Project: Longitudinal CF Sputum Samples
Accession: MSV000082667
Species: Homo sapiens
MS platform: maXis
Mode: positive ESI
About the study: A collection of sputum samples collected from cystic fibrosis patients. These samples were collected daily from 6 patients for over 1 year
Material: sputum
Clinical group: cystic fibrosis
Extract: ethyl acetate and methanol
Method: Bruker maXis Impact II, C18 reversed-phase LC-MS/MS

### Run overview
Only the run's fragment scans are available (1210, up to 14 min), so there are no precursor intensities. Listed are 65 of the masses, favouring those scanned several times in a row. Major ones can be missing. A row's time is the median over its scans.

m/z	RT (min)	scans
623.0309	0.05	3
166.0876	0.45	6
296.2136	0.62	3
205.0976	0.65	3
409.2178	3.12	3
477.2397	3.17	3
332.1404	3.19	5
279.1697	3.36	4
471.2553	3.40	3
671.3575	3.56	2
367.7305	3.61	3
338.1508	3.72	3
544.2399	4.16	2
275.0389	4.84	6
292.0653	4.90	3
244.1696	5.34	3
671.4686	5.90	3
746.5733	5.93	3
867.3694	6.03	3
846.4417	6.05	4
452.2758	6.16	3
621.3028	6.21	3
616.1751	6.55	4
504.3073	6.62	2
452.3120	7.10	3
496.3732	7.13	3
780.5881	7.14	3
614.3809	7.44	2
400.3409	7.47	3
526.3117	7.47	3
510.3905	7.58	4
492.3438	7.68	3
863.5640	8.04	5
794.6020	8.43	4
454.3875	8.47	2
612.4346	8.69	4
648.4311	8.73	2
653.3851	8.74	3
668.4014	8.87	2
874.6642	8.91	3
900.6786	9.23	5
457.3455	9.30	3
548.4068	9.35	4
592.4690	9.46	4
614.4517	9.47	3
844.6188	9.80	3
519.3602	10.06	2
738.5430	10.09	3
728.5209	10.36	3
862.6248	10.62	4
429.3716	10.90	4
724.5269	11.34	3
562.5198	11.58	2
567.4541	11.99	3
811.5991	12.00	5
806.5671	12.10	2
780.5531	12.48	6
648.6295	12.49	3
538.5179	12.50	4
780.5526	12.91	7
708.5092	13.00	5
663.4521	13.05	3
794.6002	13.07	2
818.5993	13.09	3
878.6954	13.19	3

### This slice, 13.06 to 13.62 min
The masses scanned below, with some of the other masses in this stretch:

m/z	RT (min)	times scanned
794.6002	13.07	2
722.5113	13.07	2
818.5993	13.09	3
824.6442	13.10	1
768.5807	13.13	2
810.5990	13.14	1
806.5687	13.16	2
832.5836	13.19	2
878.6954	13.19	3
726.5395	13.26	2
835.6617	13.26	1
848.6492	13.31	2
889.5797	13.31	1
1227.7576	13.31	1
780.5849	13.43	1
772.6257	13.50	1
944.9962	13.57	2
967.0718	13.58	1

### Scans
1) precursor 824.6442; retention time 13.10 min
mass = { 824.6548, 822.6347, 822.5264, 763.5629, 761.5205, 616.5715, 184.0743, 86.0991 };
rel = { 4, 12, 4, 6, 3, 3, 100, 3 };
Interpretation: C48H91NO7P+; most likely C48H90NO7P as [M+H]+. No structure assigned.

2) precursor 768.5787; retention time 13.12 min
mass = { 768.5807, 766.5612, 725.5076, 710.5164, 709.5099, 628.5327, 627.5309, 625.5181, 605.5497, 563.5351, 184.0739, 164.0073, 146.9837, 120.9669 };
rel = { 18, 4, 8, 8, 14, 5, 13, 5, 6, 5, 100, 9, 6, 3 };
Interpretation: Ion formula probably C44H81NO7P+. What was isolated is the M+2 isotope of that ion.

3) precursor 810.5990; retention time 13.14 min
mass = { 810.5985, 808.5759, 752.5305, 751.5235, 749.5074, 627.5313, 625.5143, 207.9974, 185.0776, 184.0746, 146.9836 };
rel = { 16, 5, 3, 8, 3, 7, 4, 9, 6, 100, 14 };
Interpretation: Ion formula C44H86NNaO8P+; adduct and structure open.
Assigned peaks: 146.9836 C4H4O4P+ | 207.9974 C3H8NNaO6P+ | 751.5235 C41H77NaO8P+ loss of C3H9N | 810.5985 C44H86NNaO8P+ (precursor)

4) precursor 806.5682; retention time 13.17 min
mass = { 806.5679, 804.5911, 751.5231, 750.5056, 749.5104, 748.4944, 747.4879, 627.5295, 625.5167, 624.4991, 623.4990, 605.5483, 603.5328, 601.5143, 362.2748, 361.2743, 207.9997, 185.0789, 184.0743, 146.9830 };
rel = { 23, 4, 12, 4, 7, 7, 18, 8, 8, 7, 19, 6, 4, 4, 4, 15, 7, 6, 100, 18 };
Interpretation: C46H81NO8P+; most likely C46H80NO8P as [M+H]+. No structure assigned.
Assigned peaks: 207.9997 C5H7NO6P+ | 361.2743 C23H37O3+ | 603.5328 C39H71O4+ | 605.5483 C39H73O4+ | 748.4944 C42H71NO8P+ loss of C4H10 | 749.5104 C43H74O8P+ loss of C3H7N | 751.5231 C43H76O8P+ loss of C3H5N | 806.5679 C46H81NO8P+ (precursor)

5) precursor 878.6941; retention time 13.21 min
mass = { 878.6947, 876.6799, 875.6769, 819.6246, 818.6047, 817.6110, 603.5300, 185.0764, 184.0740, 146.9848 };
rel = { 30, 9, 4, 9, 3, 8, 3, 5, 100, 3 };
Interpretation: C52H97NO7P+; most likely C52H96NO7P as [M+H]+. No structure assigned.
Assigned peaks: 819.6246 C49H88O7P+ loss of C3H9N | 878.6947 C52H97NO7P+ (precursor)

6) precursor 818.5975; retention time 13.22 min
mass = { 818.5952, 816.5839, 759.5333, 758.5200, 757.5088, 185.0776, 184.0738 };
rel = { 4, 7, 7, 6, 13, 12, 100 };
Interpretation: C48H85NO7P+; most likely C48H84NO7P as [M+H]+. No structure assigned. Class: Glycerophospholipids.
Assigned peaks: 759.5333 C45H76O7P+ loss of C3H9N

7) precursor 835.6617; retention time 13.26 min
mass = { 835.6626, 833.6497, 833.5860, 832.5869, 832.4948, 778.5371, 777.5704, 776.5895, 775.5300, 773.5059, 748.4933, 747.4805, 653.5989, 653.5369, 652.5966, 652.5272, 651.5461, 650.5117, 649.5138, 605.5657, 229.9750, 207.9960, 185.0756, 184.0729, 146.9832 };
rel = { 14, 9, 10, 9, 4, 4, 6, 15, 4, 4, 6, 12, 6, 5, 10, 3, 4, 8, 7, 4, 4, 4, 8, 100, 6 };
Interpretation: Tentatively the lipid SM 44:5;O2 (C49H91N2O6P, [M+H]+).
Assigned peaks: 146.9832 C4H4O4P+ | 653.5369 C38H74N2O4P+ loss of C11H18O2 | 835.6626 C49H92N2O6P+ (precursor)

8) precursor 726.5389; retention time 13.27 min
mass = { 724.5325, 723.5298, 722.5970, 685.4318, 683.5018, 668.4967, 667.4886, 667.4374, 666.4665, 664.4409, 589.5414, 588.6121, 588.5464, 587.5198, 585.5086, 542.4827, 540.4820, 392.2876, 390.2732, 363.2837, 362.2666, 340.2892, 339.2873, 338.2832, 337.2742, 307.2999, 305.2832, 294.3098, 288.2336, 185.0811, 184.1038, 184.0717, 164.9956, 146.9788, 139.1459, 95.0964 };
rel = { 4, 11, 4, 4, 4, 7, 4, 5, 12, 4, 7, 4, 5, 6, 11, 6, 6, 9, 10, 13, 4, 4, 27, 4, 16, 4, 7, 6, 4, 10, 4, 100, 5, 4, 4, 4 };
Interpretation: Ion formula probably C41H77NO7P+.

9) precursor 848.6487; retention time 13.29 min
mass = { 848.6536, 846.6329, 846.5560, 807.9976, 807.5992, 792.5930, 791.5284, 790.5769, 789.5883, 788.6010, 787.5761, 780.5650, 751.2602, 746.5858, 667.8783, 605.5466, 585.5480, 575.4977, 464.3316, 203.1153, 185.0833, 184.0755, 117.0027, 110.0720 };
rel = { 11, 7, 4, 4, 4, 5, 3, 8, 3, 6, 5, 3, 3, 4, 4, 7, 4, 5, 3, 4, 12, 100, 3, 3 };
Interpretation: Tentatively the lipid PC O-42:6 (C50H90NO7P, [M+H]+).
Assigned peaks: 788.6010 C47H83NO6P+ loss of C3H8O | 790.5769 C46H81NO7P+ loss of C4H10 | 792.5930 C46H83NO7P+ loss of C4H8 | 848.6536 C50H91NO7P+ (precursor)

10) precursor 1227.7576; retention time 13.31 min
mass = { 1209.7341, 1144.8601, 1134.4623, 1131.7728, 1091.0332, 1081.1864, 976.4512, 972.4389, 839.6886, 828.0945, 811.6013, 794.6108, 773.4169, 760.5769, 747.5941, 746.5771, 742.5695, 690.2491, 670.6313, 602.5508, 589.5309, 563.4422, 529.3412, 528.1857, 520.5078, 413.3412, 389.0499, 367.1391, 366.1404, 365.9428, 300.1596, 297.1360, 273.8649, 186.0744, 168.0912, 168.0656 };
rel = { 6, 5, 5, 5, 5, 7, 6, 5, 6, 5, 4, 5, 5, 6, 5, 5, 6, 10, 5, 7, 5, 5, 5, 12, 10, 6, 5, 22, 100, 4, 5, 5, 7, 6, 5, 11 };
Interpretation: C60H111N2O23+; most likely C60H110N2O23 as [M+H]+. No structure assigned.
Assigned peaks: 168.0656 C8H10NO3+ | 300.1596 C18H22NO3+ | 366.1404 C14H24NO10+ | 367.1391 C18H23O8+ | 742.5695 C38H80NO12+ | 746.5771 C41H80NO10+ | 760.5769 C45H78NO8+ | 794.6108 C46H84NO9+ | 811.6013 C45H83N2O10+
Chance of each structure for C60H110N2O23 [M+H]+: 0.09 Gb4Cer d18:1/16:0, CCCCCCCCCCCCCC=CC(O)C(COC1OC(CO)C(OC2OC(CO)C(OC3OC(CO)C(O)C(OC4OC(CO)C(O)C(O)C4NC(C)=O)C3O)C(O)C2O)C(O)C1O)NC(=O)CCCCCCCCCCCCCCC | 0.07 GA1 d18:1/16:0, CCCCCCCCCCCCCC=CC(O)C(COC1OC(CO)C(OC2OC(CO)C(OC3OC(CO)C(O)C(OC4OC(CO)C(O)C(O)C4O)C3NC(C)=O)C(O)C2O)C(O)C1O)NC(=O)CCCCCCCCCCCCCCC | 0.06 GA1 d20:0/14:1, CCCCC=CCCCCCCCC(=O)NC(COC1OC(CO)C(OC2OC(CO)C(OC3OC(CO)C(O)C(OC4OC(CO)C(O)C(O)C4O)C3NC(C)=O)C(O)C2O)C(O)C1O)C(O)CCCCCCCCCCCCCCCCC | 0.06 GA1 d18:0/28:5, CCCCCCC=CCCCCCCCC(=O)NC(COC1OC(CO)C(OC2OC(CO)C(OC3OC(CO)C(O)C(OC4OC(CO)C(O)C(O)C4O)C3NC(C)=O)C(O)C2O)C(O)C1O)C(O)CCCCCCCCCCCCCCC | 0.05 GA1 d18:0/32:6, CCCCCCCCCC=CCCCCC(=O)NC(COC1OC(CO)C(OC2OC(CO)C(OC3OC(CO)C(O)C(OC4OC(CO)C(O)C(O)C4O)C3NC(C)=O)C(O)C2O)C(O)C1O)C(O)CCCCCCCCCCCCCCC | 0.67 not listed

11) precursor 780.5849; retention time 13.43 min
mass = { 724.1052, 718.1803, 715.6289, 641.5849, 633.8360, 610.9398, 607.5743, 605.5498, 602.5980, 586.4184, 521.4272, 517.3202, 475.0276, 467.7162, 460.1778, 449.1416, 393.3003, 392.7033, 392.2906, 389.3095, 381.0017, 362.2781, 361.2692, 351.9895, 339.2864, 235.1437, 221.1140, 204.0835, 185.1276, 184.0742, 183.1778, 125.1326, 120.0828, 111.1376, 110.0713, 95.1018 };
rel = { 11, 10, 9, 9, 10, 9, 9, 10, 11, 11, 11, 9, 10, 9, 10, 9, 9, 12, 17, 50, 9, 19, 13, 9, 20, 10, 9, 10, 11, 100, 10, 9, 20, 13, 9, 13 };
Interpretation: Ion formula probably C45H83NO7P+. A better scan would help confirm this.

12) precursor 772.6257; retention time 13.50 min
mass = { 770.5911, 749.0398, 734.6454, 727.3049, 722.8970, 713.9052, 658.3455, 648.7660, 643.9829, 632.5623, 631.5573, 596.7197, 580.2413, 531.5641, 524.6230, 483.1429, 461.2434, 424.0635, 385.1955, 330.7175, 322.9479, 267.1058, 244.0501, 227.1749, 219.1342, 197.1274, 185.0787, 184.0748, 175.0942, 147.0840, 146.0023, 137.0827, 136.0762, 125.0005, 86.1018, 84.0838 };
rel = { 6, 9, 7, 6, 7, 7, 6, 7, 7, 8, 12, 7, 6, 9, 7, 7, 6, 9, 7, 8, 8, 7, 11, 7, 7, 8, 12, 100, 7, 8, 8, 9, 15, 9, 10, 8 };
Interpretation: Likely the lipid PC O-36:2 (C44H86NO7P, [M+H]+). A better scan would help confirm this.
Assigned peaks: 125.0005 C2H6O4P+ | 136.0762 C8H10NO+ | 632.5623 C40H74NO4+

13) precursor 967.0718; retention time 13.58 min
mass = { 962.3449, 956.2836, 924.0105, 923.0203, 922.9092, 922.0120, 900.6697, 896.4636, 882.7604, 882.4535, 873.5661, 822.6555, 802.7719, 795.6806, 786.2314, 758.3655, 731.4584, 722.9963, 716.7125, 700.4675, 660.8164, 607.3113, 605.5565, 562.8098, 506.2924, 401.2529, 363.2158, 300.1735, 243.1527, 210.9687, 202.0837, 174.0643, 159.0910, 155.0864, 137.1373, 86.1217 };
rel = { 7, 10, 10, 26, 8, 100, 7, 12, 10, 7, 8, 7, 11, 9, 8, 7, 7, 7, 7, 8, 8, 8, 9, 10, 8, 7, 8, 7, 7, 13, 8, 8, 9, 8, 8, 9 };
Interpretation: Neutral losses: C2H7N to 922.0120. By mass alone: 155.0864 C12H11+. No formula scored well. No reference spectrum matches.

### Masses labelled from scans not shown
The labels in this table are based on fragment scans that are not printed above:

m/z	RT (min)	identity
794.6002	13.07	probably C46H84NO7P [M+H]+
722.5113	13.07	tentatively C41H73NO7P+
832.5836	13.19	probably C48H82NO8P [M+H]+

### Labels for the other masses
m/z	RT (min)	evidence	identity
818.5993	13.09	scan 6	probably C48H84NO7P [M+H]+
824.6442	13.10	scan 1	probably C48H90NO7P [M+H]+
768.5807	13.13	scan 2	perhaps an isotope peak of C44H81NO7P+
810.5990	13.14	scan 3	C44H86NNaO8P+
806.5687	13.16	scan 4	probably C46H80NO8P [M+H]+
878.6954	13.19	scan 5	probably C52H96NO7P [M+H]+
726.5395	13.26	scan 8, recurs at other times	tentatively C41H77NO7P+ (perhaps background, or a peak's tail)
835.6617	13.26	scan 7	tentatively SM 44:5;O2, C49H91N2O6P [M+H]+
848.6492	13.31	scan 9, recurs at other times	tentatively PC O-42:6, C50H90NO7P [M+H]+ (perhaps background, or a peak's tail)
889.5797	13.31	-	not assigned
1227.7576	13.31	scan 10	probably C60H110N2O23 [M+H]+
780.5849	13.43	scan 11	tentatively C45H83NO7P+
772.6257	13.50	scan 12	likely PC O-36:2, C44H86NO7P [M+H]+
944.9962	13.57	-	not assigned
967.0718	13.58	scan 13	not assigned